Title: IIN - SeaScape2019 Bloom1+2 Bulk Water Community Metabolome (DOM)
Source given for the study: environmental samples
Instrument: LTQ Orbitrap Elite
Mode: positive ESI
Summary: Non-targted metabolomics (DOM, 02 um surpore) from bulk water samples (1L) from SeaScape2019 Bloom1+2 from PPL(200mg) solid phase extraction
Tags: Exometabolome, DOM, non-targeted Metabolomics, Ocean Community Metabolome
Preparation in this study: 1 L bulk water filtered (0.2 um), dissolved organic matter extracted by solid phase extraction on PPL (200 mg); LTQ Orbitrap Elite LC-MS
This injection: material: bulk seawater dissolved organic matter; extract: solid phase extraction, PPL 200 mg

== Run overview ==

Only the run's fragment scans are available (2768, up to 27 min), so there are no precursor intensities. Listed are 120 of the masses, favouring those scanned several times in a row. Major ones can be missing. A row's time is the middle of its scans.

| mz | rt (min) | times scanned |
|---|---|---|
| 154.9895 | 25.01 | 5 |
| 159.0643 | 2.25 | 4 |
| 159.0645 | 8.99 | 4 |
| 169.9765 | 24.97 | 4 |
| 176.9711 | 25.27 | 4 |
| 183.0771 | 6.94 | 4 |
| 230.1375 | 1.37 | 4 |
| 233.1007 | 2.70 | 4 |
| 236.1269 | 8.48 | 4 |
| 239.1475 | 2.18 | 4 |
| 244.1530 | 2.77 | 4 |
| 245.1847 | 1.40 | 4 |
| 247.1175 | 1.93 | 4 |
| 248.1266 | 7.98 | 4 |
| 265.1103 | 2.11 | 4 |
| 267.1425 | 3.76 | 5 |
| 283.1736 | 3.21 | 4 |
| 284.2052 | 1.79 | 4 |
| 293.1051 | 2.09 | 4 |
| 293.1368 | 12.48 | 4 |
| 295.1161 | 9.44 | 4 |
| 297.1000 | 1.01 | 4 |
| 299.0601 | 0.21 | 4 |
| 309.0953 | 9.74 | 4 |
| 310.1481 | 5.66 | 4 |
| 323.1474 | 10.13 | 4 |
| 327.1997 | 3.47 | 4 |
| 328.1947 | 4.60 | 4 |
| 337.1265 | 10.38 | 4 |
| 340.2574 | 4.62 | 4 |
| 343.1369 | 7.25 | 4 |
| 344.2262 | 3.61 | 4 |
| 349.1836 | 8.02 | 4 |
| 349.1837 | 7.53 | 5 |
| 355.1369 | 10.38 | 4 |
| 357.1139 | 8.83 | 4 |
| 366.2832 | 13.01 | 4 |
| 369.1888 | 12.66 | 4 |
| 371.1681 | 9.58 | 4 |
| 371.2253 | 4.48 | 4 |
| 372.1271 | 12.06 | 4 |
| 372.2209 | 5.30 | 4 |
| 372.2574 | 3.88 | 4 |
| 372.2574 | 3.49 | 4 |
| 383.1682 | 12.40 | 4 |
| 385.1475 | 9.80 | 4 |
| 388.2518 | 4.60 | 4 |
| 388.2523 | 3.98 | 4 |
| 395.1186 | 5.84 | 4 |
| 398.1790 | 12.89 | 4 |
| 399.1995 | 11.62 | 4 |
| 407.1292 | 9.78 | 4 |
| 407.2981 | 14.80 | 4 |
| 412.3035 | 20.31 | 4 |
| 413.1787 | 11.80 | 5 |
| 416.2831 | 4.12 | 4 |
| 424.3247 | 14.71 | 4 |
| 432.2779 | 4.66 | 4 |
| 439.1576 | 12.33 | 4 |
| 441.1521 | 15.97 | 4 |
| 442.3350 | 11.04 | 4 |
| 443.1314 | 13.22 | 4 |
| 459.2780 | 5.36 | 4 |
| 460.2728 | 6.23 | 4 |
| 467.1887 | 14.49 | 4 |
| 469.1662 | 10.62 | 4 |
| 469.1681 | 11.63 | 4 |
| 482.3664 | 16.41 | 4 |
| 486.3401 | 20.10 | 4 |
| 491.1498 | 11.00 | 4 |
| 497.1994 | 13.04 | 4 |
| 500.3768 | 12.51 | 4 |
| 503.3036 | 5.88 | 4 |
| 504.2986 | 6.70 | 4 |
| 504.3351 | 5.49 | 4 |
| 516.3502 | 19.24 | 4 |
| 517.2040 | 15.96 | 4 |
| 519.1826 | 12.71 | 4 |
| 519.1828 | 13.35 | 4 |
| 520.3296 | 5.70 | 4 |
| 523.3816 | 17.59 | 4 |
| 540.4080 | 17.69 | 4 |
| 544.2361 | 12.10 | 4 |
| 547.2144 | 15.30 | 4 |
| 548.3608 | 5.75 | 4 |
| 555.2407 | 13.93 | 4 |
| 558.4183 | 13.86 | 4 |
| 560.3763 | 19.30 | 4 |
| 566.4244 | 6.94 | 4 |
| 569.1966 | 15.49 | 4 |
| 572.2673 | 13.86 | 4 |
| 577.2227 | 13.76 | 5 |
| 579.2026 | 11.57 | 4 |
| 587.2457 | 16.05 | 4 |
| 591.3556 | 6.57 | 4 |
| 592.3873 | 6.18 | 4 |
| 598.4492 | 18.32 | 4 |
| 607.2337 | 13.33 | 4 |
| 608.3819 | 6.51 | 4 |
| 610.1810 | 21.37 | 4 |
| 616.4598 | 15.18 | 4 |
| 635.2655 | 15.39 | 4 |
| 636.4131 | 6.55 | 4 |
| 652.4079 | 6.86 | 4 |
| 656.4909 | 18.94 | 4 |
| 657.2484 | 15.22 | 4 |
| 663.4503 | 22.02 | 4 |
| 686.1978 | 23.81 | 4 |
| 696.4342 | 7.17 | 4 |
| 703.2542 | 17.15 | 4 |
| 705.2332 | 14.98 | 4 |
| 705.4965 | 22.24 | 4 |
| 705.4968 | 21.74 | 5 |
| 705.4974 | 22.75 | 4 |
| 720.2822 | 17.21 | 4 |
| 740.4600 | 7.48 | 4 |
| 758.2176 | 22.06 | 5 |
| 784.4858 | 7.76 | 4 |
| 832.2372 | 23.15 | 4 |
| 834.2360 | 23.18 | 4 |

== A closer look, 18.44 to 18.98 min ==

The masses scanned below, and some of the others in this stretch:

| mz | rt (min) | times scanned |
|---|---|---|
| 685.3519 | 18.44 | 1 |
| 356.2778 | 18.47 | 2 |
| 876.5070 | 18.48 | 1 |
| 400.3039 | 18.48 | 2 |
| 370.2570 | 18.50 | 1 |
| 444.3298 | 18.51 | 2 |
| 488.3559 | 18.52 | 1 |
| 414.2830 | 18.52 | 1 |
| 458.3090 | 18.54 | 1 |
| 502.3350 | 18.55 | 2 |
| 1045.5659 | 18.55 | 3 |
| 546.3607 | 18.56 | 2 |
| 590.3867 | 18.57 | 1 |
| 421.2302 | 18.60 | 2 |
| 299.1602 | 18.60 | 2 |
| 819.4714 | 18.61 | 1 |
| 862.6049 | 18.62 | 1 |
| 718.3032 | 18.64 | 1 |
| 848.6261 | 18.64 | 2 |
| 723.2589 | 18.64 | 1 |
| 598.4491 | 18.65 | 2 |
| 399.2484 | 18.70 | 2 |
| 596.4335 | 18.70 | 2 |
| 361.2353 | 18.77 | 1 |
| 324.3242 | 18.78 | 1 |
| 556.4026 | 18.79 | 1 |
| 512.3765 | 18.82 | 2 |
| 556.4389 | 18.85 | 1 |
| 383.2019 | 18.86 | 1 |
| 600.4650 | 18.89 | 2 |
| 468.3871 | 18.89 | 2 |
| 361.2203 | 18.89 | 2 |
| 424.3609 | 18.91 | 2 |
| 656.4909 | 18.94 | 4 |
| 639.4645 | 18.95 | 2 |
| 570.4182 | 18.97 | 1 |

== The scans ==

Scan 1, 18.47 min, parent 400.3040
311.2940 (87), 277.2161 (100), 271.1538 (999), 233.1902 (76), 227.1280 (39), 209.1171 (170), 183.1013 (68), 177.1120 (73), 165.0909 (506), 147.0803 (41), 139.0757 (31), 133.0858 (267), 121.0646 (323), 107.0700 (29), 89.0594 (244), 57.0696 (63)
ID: [M+NH4]+ of C22H38O5, probably Triton X-45(n=4), CC(C)(C)CC(C)(C)c1ccc(OCCOCCOCCOCCO)cc1. Estimated probability 0.79. Likely class: Benzene and substituted derivatives.
Structure candidates for C22H38O5 [M+NH4]+, most likely first: Triton X-45(n=4), CC(C)(C)CC(C)(C)c1ccc(OCCOCCOCCOCCO)cc1 (79%) | not listed (21%)
Peak formulas, by exact mass: 57.0696: C4H9+ (piece *C(C)(C)C) | 121.0646: C8H9O+ | 147.0803: C10H11O+ | 165.0909: C10H13O2+ | 183.1013: C10H15O3+ | 209.1171: C12H17O3+ | 271.1538: C14H23O5+ (piece *c1ccc(OCCOCCOCCOCCO)cc1) | 311.2940: C20H39O2+ loss of C2H3NO3

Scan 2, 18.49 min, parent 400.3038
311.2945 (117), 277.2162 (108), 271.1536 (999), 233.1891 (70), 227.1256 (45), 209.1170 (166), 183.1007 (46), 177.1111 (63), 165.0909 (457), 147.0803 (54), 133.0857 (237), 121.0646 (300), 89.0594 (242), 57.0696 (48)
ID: [M+NH4]+ of C22H38O5, probably Triton X-45(n=4), CC(C)(C)CC(C)(C)c1ccc(OCCOCCOCCOCCO)cc1. Estimated probability 0.73.
Structure candidates for C22H38O5 [M+NH4]+, most likely first: Triton X-45(n=4), CC(C)(C)CC(C)(C)c1ccc(OCCOCCOCCOCCO)cc1 (73%) | CCCCCC(C)(C)c1ccc(OCCOCCOCCOCCO)cc1 (4%) | not listed (23%)
Peak formulas, by exact mass: 57.0696: C4H9+ (piece *C(C)(C)C) | 121.0646: C8H9O+ | 147.0803: C10H11O+ | 165.0909: C10H13O2+ | 183.1007: C10H15O3+ | 209.1170: C12H17O3+ | 271.1536: C14H23O5+ (piece *c1ccc(OCCOCCOCCOCCO)cc1) | 311.2945: C20H39O2+ loss of C2H3NO3

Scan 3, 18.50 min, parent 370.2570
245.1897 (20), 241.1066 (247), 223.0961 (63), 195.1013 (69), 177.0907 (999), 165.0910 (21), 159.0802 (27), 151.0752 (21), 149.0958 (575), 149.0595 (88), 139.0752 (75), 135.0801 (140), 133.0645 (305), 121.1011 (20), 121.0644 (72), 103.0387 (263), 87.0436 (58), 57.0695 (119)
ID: Ion C20H36NO5+, likely [M+NH4]+ of C20H32O5; structure open. Estimated probability 0.85.
Structure candidates for C20H32O5 [M+NH4]+, most likely first: CC(C)(C)CC(C)(C)c1ccc(OCCOCCOCC(=O)O)cc1 (in silico) (13%) | CCCCCC(C)(C)c1ccc(OCCOCCOCC(=O)O)cc1 (10%) | 2-[2-[2-(4-octylphenoxy)ethoxy]ethoxy]acetic acid, CCCCCCCCc1ccc(OCCOCCOCC(=O)O)cc1 (3%) | not listed (74%)
Peak formulas, by exact mass: 57.0695: C4H9+ | 87.0436: C4H7O2+ | 103.0387: C4H7O3+ | 121.0644: C8H9O+ | 133.0645: C9H9O+ | 135.0801: C9H11O+ | 139.0752: C8H11O2+ | 149.0595: C9H9O2+ | 149.0958: C10H13O+ | 177.0907: C11H13O2+ | 195.1013: C11H15O3+ | 241.1066: C12H17O5+

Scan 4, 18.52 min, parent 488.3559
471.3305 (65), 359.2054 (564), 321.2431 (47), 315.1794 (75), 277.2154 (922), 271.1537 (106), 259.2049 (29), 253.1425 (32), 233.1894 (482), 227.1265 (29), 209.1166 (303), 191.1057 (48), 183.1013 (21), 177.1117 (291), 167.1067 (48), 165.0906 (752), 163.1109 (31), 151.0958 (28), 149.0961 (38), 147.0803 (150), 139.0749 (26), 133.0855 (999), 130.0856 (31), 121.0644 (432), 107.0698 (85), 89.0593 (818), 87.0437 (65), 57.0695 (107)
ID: [M+NH4]+ of C26H46O7, probably CC(C)(C)CC(C)(C)c1ccc(OCCOCCOCCOCCOCCOCCO)cc1. Estimated probability 0.71. Likely class: Benzene and substituted derivatives.
Structure candidates for C26H46O7 [M+NH4]+, most likely first: CC(C)(C)CC(C)(C)c1ccc(OCCOCCOCCOCCOCCOCCO)cc1 (71%) | not listed (29%)
Peak formulas, by exact mass: 57.0695: C4H9+ (piece *C(C)(C)C) | 87.0437: C4H7O2+ | 107.0698: C4H11O3+ (piece *OCCOCCO) | 121.0644: C8H9O+ | 147.0803: C10H11O+ | 165.0906: C10H13O2+ | 167.1067: C10H15O2+ | 191.1057: C12H15O2+ | 209.1166: C12H17O3+ | 233.1894: C16H25O+ (piece *CCOc1ccc(C(C)(C)CC(C)(C)C)cc1) | 271.1537: C14H23O5+ | 315.1794: C16H27O6+ | 359.2054: C18H31O7+ (piece *c1ccc(OCCOCCOCCOCCOCCOCCO)cc1) | 471.3305: C26H47O7+ loss of NH3

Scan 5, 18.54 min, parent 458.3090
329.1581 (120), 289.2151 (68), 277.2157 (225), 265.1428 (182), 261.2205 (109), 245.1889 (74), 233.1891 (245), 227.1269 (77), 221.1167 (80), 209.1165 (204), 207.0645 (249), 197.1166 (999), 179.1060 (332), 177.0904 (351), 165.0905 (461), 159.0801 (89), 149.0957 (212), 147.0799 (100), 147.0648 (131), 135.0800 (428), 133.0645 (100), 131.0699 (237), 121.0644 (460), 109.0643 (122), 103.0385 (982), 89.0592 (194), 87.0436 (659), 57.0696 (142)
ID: Ion C24H44NO7+, likely [M+NH4]+ of C24H40O7; structure open. Estimated probability 0.82.
Structure candidates for C24H40O7 [M+NH4]+, most likely first: CC(C)(C)CC(C)(C)c1ccc(OCCOCCOCCOCCOCC(=O)O)cc1 (in silico) (12%) | CCCCCC(C)(C)c1ccc(OCCOCCOCCOCCOCC(=O)O)cc1 (10%) | not listed (78%)
Peak formulas, by exact mass: 57.0696: C4H9+ | 87.0436: C4H7O2+ | 103.0385: C4H7O3+ | 109.0643: C7H9O+ | 121.0644: C8H9O+ | 131.0699: C6H11O3+ | 133.0645: C9H9O+ | 135.0800: C9H11O+ | 147.0648: C6H11O4+ | 147.0799: C10H11O+ | 149.0957: C10H13O+ | 159.0801: C11H11O+ | 165.0905: C10H13O2+ | 177.0904: C11H13O2+ | 179.1060: C11H15O2+ | 197.1166: C11H17O3+ | 207.0645: C11H11O4+ | 209.1165: C12H17O3+ | 221.1167: C13H17O3+ | 227.1269: C12H19O4+ | 233.1891: C16H25O+ | 245.1889: C17H25O+ | 261.2205: C18H29O+ | 277.2157: C18H29O2+ | 329.1581: C16H25O7+

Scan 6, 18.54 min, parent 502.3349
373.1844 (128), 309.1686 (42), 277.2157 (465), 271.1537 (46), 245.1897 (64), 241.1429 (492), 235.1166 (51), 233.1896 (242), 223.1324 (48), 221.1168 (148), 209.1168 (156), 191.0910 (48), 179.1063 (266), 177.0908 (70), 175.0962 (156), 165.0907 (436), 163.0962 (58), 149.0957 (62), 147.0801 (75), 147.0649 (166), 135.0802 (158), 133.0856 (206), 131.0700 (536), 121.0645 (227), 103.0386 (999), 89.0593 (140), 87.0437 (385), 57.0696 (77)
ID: [M+NH4]+ of C26H44O8; best candidate, uncertain: CC(C)(C)CC(C)(C)c1ccc(OCCOCCOCCOCCOCCOCC(=O)O)cc1. Estimated probability 0.59.
Structure candidates for C26H44O8 [M+NH4]+, most likely first: CC(C)(C)CC(C)(C)c1ccc(OCCOCCOCCOCCOCCOCC(=O)O)cc1 (59%) | CCCCCCCCc1ccc(OCCOCCOCCOCCOCCOCC(=O)O)cc1 (12%) | CCCCCC(C)(C)c1ccc(OCCOCCOCCOCCOCCOCC(=O)O)cc1 (3%) | not listed (26%)
Peak formulas, by exact mass: 57.0696: C4H9+ | 87.0437: C4H7O2+ | 89.0593: C4H9O2+ | 103.0386: C4H7O3+ | 121.0645: C8H9O+ | 131.0700: C6H11O3+ | 133.0856: C6H13O3+ | 135.0802: C9H11O+ | 147.0649: C6H11O4+ | 147.0801: C10H11O+ | 149.0957: C10H13O+ | 163.0962: C7H15O4+ | 165.0907: C10H13O2+ | 175.0962: C8H15O4+ | 177.0908: C11H13O2+ | 179.1063: C11H15O2+ | 191.0910: C8H15O5+ | 209.1168: C12H17O3+ | 221.1168: C13H17O3+ | 223.1324: C13H19O3+ | 233.1896: C16H25O+ | 235.1166: C10H19O6+ | 241.1429: C13H21O4+ | 245.1897: C17H25O+ | 271.1537: C14H23O5+ | 277.2157: C18H29O2+ | 373.1844: C18H29O8+

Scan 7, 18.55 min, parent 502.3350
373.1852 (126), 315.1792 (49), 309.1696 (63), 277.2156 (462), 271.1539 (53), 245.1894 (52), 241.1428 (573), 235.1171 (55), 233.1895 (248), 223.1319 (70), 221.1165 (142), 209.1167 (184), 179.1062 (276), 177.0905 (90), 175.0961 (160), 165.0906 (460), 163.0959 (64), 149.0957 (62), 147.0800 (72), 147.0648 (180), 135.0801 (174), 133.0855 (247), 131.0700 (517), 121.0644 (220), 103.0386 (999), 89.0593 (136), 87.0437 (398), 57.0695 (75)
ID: [M+NH4]+ of C26H44O8; best candidate, uncertain: CC(C)(C)CC(C)(C)c1ccc(OCCOCCOCCOCCOCCOCC(=O)O)cc1. Estimated probability 0.59.
Structure candidates for C26H44O8 [M+NH4]+, most likely first: CC(C)(C)CC(C)(C)c1ccc(OCCOCCOCCOCCOCCOCC(=O)O)cc1 (59%) | CCCCCCCCc1ccc(OCCOCCOCCOCCOCCOCC(=O)O)cc1 (12%) | CCCCCC(C)(C)c1ccc(OCCOCCOCCOCCOCCOCC(=O)O)cc1 (3%) | not listed (26%)
Peak formulas, by exact mass: 57.0695: C4H9+ | 87.0437: C4H7O2+ | 89.0593: C4H9O2+ | 103.0386: C4H7O3+ | 121.0644: C8H9O+ | 131.0700: C6H11O3+ | 133.0855: C6H13O3+ | 135.0801: C9H11O+ | 147.0648: C6H11O4+ | 147.0800: C10H11O+ | 149.0957: C10H13O+ | 163.0959: C7H15O4+ | 165.0906: C10H13O2+ | 175.0961: C8H15O4+ | 177.0905: C11H13O2+ | 179.1062: C11H15O2+ | 209.1167: C12H17O3+ | 221.1165: C13H17O3+ | 223.1319: C13H19O3+ | 233.1895: C16H25O+ | 235.1171: C10H19O6+ | 241.1428: C13H21O4+ | 245.1894: C17H25O+ | 271.1539: C14H23O5+ | 277.2156: C18H29O2+ | 315.1792: C16H27O6+ | 373.1852: C18H29O8+

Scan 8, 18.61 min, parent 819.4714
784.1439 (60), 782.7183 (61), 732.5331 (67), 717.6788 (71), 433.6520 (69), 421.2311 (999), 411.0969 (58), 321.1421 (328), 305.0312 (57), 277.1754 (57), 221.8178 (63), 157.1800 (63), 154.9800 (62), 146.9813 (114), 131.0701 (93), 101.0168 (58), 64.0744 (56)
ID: Ion formula C36H78NaO14P2+; adduct and structure open. This scan alone may not settle the call. Estimated probability 0.97.
Peak formulas, by exact mass: 131.0701: C6H11O3+ | 321.1421: C12H27NaO6P+ | 421.2311: C18H39NaO7P+

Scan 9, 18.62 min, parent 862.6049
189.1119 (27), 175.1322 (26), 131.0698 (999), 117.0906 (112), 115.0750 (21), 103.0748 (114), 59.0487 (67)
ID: Tentative composition C42H88NO16+. Estimated probability 0.57.
Structure candidates for C42H84O16 [M+NH4]+, most likely first: CC(O)COC(C)COC(C)COC(C)COC(C)COC(C)COC(C)COC(C)COC(C)COC(C)COC(C)COC(C)COC(C)COC(C)C(=O)O (in silico) (8%) | CC(O)COC(C)COC(C)COC(C)COC(C)COC(C)COC(C)COC(C)COC(C)COC(C)COC(C)COC(C)COC(C)COCCC(=O)O (5%) | not listed (87%)
Peak formulas, by exact mass: 59.0487: C3H7O+ | 103.0748: C5H11O2+ | 117.0906: C6H13O2+ | 131.0698: C6H11O3+

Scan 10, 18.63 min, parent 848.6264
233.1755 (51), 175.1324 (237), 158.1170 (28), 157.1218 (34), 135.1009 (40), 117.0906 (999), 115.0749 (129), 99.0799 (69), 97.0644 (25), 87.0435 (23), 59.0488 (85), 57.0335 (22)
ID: [M+NH4]+ of C42H86O15, probably CC(O)COC(C)COC(C)COC(C)COC(C)COC(C)COC(C)COC(C)COC(C)COC(C)COC(C)COC(C)COC(C)COC(C)CO. Estimated probability 0.78.
Structure candidates for C42H86O15 [M+NH4]+, most likely first: CC(O)COC(C)COC(C)COC(C)COC(C)COC(C)COC(C)COC(C)COC(C)COC(C)COC(C)COC(C)COC(C)COC(C)CO (78%) | not listed (22%)
Peak formulas, by exact mass: 59.0488: C3H7O+ | 99.0799: C6H11O+ | 115.0749: C6H11O2+ | 117.0906: C6H13O2+ | 175.1324: C9H19O3+

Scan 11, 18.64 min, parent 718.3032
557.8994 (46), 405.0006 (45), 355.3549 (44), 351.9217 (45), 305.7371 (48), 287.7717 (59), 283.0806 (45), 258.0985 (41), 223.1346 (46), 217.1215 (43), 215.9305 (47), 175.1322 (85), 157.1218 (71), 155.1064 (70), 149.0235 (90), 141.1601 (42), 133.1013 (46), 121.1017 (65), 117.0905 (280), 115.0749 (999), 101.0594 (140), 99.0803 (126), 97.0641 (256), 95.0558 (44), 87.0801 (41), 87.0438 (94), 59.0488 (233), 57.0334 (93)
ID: Fragments with one fitting formula: 157.1218 C9H17O2+, 155.1064 C9H15O2+, 117.0905 C6H13O2+, 115.0749 C6H11O2+, 101.0594 C5H9O2+, 99.0803 C6H11O+, 97.0641 C6H9O+, 87.0438 C4H7O2+, 59.0488 C3H7O+, 57.0334 C3H5O+. No confident formula. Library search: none.

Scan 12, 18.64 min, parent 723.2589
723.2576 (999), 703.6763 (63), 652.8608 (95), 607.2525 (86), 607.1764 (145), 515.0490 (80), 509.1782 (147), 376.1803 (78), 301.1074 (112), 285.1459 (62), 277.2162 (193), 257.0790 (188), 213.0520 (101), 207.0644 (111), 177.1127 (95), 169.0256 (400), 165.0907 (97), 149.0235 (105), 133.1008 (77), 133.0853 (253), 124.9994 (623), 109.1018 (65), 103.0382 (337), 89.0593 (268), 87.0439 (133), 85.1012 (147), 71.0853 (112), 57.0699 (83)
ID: Fragments with one fitting formula: 165.0907 C10H13O2+, 133.1008 C10H13+, 133.0853 C6H13O3+, 103.0382 C4H7O3+, 89.0593 C4H9O2+, 87.0439 C4H7O2+, 85.1012 C6H13+, 71.0853 C5H11+, 57.0699 C4H9+. Often a marker: 133.0853 (polyethylene glycol unit), 89.0593 (polyethylene glycol unit); isomers are possible. No confident formula. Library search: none.

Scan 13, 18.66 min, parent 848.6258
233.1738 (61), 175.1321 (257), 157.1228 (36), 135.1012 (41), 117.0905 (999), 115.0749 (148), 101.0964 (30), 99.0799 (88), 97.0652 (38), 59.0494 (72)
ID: [M+NH4]+ of C42H86O15, probably CC(O)COC(C)COC(C)COC(C)COC(C)COC(C)COC(C)COC(C)COC(C)COC(C)COC(C)COC(C)COC(C)COC(C)CO. Estimated probability 0.77.
Structure candidates for C42H86O15 [M+NH4]+, most likely first: CC(O)COC(C)COC(C)COC(C)COC(C)COC(C)COC(C)COC(C)COC(C)COC(C)COC(C)COC(C)COC(C)COC(C)CO (77%) | not listed (23%)
Peak formulas, by exact mass: 59.0494: C3H7O+ | 99.0799: C6H11O+ | 115.0749: C6H11O2+ | 117.0905: C6H13O2+ | 135.1012: C6H15O3+ | 175.1321: C9H19O3+ | 233.1738: C12H25O4+

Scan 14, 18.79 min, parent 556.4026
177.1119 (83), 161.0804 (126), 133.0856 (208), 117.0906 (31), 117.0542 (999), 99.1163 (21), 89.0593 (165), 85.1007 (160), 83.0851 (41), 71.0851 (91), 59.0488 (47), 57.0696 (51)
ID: Tentatively CCCCCCCCCCOCCOCCOCCOCCOCCOCCOCCOCC(=O)OC or a related isomer (C27H54O10, [M+NH4]+). Estimated probability 0.60. Likely class: Carboxylic acids and derivatives.
Peak formulas, by exact mass: 57.0696: C4H9+ | 59.0488: C3H7O+ | 71.0851: C5H11+ | 83.0851: C6H11+ | 85.1007: C6H13+ | 89.0593: C4H9O2+ | 117.0542: C5H9O3+ | 133.0856: C6H13O3+ | 161.0804: C7H13O4+ | 177.1119: C8H17O4+

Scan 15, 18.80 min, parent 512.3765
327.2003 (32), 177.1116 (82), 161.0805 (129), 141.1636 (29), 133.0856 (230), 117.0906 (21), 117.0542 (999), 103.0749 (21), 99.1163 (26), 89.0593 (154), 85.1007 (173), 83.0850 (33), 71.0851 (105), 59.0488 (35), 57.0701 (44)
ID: [M+NH4]+ of C25H50O9; probably CCCCCCCCCCOCCOCCOCCOCCOCCOCCOCC(=O)OC or a near isomer. Estimated probability 0.73. Likely class: Carboxylic acids and derivatives.
Peak formulas, by exact mass: 57.0701: C4H9+ | 71.0851: C5H11+ | 85.1007: C6H13+ | 89.0593: C4H9O2+ | 117.0542: C5H9O3+ | 133.0856: C6H13O3+ | 161.0805: C7H13O4+ | 177.1116: C8H17O4+

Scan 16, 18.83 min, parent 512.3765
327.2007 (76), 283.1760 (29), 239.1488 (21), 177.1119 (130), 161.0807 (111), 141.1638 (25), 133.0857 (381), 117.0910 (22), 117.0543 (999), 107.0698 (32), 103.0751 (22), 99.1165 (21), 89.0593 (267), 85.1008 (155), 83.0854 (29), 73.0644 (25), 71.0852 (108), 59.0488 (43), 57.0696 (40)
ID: [M+NH4]+ of C25H50O9; probably CCCCCCCCCCOCCOCCOCCOCCOCCOCCOCC(=O)OC or a near isomer. Estimated probability 0.73. Likely class: Carboxylic acids and derivatives.
Peak formulas, by exact mass: 57.0696: C4H9+ | 59.0488: C3H7O+ | 71.0852: C5H11+ | 85.1008: C6H13+ | 89.0593: C4H9O2+ | 117.0543: C5H9O3+ | 133.0857: C6H13O3+ | 161.0807: C7H13O4+ | 177.1119: C8H17O4+ | 327.2007: C14H31O8+

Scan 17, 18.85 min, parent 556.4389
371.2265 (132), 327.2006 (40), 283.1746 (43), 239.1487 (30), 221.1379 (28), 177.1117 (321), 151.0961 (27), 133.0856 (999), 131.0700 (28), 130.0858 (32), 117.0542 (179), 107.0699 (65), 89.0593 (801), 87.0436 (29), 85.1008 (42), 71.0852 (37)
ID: Tentatively Octaethylene glycol monododecyl ether, CCCCCCCCCCCCOCCOCCOCCOCCOCCOCCOCCOCCO or a related isomer (C28H58O9, [M+NH4]+). Estimated probability 0.55. Likely class: Organooxygen compounds.
Peak formulas, by exact mass: 85.1008: C6H13+ | 89.0593: C4H9O2+ | 107.0699: C4H11O3+ | 117.0542: C5H9O3+ | 133.0856: C6H13O3+ | 177.1117: C8H17O4+ | 283.1746: C12H27O7+ | 327.2006: C14H31O8+ | 371.2265: C16H35O9+

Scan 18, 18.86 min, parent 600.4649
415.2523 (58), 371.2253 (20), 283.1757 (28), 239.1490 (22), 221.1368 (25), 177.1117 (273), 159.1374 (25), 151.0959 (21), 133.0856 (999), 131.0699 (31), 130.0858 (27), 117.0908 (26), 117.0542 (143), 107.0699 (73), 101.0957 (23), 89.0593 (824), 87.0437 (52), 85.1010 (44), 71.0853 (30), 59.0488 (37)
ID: [M+NH4]+ of C30H62O10; probably Polidocanol, CCCCCCCCCCCCOCCOCCOCCOCCOCCOCCOCCOCCOCCO or a near isomer. Estimated probability 0.86. Likely class: Organooxygen compounds.
Peak formulas, by exact mass: 85.1010: C6H13+ | 87.0437: C4H7O2+ | 89.0593: C4H9O2+ | 107.0699: C4H11O3+ | 117.0542: C5H9O3+ | 133.0856: C6H13O3+ | 177.1117: C8H17O4+ | 415.2523: C18H39O10+

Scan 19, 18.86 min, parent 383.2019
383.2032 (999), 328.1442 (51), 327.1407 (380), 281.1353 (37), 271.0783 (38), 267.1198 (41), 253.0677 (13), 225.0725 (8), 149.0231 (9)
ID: [M+Na]+ of C18H32O7, probably Tributyl citrate, CCCCOC(=O)CC(O)(CC(=O)OCCCC)C(=O)OCCCC. Estimated probability 0.84. Likely class: Carboxylic acids and derivatives.
Structure candidates for C18H32O7 [M+Na]+, most likely first: Tributyl citrate, CCCCOC(=O)CC(O)(CC(=O)OCCCC)C(=O)OCCCC (84%) | tris(2-methylpropyl) 2-hydroxypropane-1,2,3-tricarboxylate, CC(C)COC(=O)CC(O)(CC(=O)OCC(C)C)C(=O)OCC(C)C (6%) | not listed (10%)
Peak formulas, by exact mass: 267.1198: C12H20NaO5+ | 271.0783: C10H16NaO7+ | 281.1353: C13H22NaO5+ | 327.1407: C14H24NaO7+ loss of C4H8 | 383.2032: precursor

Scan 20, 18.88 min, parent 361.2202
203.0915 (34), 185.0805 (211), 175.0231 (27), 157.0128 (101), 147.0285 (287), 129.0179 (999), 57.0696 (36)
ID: Appears at about the same time as scan 19, and the two masses fit one molecule, C18H32O7, as [M+Na]+ there and [M+H]+ here. [M+H]+ of C18H32O7, probably Tributyl citrate, CCCCOC(=O)CC(O)(CC(=O)OCCCC)C(=O)OCCCC. Estimated probability 0.81.
Structure candidates for C18H32O7 [M+H]+, most likely first: Tributyl citrate, CCCCOC(=O)CC(O)(CC(=O)OCCCC)C(=O)OCCCC (81%) | tris(2-methylpropyl) 2-hydroxypropane-1,2,3-tricarboxylate, CC(C)COC(=O)CC(O)(CC(=O)OCC(C)C)C(=O)OCC(C)C (5%) | not listed (14%)
Peak formulas, by exact mass: 129.0179: C5H5O4+ | 147.0285: C5H7O5+ | 157.0128: C6H5O5+ | 185.0805: C9H13O4+

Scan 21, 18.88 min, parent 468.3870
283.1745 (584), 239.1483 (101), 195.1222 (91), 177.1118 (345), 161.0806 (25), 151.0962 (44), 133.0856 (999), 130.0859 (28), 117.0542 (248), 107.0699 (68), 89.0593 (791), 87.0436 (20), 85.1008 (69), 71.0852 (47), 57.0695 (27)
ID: Ion C24H54NO7+, likely [M+NH4]+ of C24H50O7; structure open. Estimated probability 0.83. Likely class: Organooxygen compounds.
Structure candidates for C24H50O7 [M+NH4]+, most likely first: Hexaethylene glycol monododecyl ether, CCCCCCCCCCCCOCCOCCOCCOCCOCCOCCO (38%) | CCCCCCCCCCC(C)OCCOCCOCCOCCOCCOCCO (in silico) (5%) | not listed (57%)
Peak formulas, by exact mass: 71.0852: C5H11+ | 85.1008: C6H13+ | 107.0699: C4H11O3+ | 117.0542: C5H9O3+ | 151.0962: C6H15O4+ | 195.1222: C8H19O5+ | 239.1483: C10H23O6+ | 283.1745: C12H27O7+

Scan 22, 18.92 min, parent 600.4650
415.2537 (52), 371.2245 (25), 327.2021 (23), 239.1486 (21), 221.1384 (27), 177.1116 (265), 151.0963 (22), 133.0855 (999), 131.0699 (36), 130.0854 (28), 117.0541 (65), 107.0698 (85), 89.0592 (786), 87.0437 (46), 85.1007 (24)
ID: [M+NH4]+ of C30H62O10; probably Polidocanol, CCCCCCCCCCCCOCCOCCOCCOCCOCCOCCOCCOCCOCCO or a near isomer. Estimated probability 0.86.
Peak formulas, by exact mass: 87.0437: C4H7O2+ | 89.0592: C4H9O2+ | 107.0698: C4H11O3+ | 117.0541: C5H9O3+ | 133.0855: C6H13O3+ | 177.1116: C8H17O4+ | 415.2537: C18H39O10+

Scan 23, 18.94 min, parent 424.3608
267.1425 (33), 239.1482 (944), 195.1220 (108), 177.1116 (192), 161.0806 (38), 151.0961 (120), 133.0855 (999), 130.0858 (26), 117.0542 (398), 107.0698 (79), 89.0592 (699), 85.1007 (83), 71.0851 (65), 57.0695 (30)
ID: [M+NH4]+ of C22H46O6; probably Laureth-5, CCCCCCCCCCCCOCCOCCOCCOCCOCCO or a near isomer. Estimated probability 0.76.
Structure candidates for C22H46O6 [M+NH4]+, most likely first: Laureth-5, CCCCCCCCCCCCOCCOCCOCCOCCOCCO (48%) | CCCCCCCCCCC(C)OCCOCCOCCOCCOCCO (17%) | CCCCCCCCCC(CC)OCCOCCOCCOCCOCCO (9%) | CCCCCCCC(CCCC)OCCOCCOCCOCCOCCO (4%) | not listed (22%)
Peak formulas, by exact mass: 71.0851: C5H11+ | 85.1007: C6H13+ | 107.0698: C4H11O3+ | 117.0542: C5H9O3+ | 151.0961: C6H15O4+ | 195.1220: C8H19O5+ | 239.1482: C10H23O6+

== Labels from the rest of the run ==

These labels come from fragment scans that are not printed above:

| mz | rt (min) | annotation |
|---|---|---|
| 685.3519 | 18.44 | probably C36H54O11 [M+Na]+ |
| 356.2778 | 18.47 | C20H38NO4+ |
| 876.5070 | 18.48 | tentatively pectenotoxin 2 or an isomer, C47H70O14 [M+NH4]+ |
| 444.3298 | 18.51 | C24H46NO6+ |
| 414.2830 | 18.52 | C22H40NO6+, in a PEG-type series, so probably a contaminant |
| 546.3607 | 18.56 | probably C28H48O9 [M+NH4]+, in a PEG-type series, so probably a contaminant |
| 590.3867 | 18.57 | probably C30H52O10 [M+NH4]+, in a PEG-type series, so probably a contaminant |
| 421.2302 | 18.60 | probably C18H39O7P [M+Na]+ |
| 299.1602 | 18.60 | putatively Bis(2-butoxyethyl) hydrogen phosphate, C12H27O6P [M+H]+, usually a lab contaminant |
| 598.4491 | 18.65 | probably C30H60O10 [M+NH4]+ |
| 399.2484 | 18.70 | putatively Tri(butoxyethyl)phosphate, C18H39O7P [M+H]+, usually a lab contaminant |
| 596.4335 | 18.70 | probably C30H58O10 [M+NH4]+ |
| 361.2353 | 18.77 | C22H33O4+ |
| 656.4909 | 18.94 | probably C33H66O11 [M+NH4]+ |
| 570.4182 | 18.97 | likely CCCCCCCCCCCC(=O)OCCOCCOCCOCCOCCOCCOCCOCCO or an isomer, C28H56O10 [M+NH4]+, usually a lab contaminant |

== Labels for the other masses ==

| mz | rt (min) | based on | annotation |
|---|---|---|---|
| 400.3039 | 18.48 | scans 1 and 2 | likely Triton X-45(n=4), C22H38O5 [M+NH4]+, usually a lab contaminant |
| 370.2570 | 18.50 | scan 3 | probably C20H32O5 [M+NH4]+, in a PEG-type series, so probably a contaminant |
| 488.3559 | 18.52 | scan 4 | likely CC(C)(C)CC(C)(C)c1ccc(OCCOCCOCCOCCOCCOCCO)cc1, C26H46O7 [M+NH4]+, usually a lab contaminant |
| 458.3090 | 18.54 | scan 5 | probably C24H40O7 [M+NH4]+, in a PEG-type series, so probably a contaminant |
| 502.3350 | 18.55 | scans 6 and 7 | tentatively CC(C)(C)CC(C)(C)c1ccc(OCCOCCOCCOCCOCCOCC(=O)O)cc1, C26H44O8 [M+NH4]+, usually a lab contaminant |
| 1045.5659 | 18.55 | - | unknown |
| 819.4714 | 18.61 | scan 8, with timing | probably [2M+Na]+ of the molecule that gives 421.2302 (C18H39O7P) |
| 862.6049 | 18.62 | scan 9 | tentatively C42H88NO16+ |
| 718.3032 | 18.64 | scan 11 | unknown |
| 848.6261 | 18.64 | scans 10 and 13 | likely CC(O)COC(C)COC(C)COC(C)COC(C)COC(C)COC(C)COC(C)COC(C)COC(C)COC(C)COC(C)COC(C)COC(C)CO, C42H86O15 [M+NH4]+, usually a lab contaminant |
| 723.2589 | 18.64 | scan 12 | unknown |
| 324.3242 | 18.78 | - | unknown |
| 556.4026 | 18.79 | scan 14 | tentatively CCCCCCCCCCOCCOCCOCCOCCOCCOCCOCCOCC(=O)OC or an isomer, C27H54O10 [M+NH4]+, usually a lab contaminant |
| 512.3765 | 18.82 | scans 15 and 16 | likely CCCCCCCCCCOCCOCCOCCOCCOCCOCCOCC(=O)OC or an isomer, C25H50O9 [M+NH4]+, usually a lab contaminant |
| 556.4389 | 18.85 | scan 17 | tentatively Octaethylene glycol monododecyl ether or an isomer, C28H58O9 [M+NH4]+, usually a lab contaminant |
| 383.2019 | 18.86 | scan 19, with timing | probably [M+Na]+ of the molecule that gives 361.2203 (likely Tributyl citrate), usually a lab contaminant |
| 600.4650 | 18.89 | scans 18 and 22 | likely Polidocanol or an isomer, C30H62O10 [M+NH4]+, usually a lab contaminant |
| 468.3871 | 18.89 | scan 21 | probably C24H50O7 [M+NH4]+ |
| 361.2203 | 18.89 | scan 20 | likely Tributyl citrate, C18H32O7 [M+H]+, usually a lab contaminant |
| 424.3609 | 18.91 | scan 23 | likely Laureth-5 or an isomer, C22H46O6 [M+NH4]+, usually a lab contaminant |
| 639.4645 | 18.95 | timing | probably [M+H]+ of the molecule that gives 656.4909 (C33H66O11) |

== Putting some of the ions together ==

- At 18.60 min, 2 masses probably come from one molecule, C18H39O7P: 421.2302 [M+Na]+ and 819.4714 [2M+Na]+.
- At 18.89 min, 2 masses probably come from one molecule, likely Tributyl citrate (C18H32O7), usually a lab contaminant: 361.2203 [M+H]+ and 383.2019 [M+Na]+.
- At 18.94 min, 2 masses probably come from one molecule, C33H66O11: 656.4909 [M+NH4]+ and 639.4645 [M+H]+.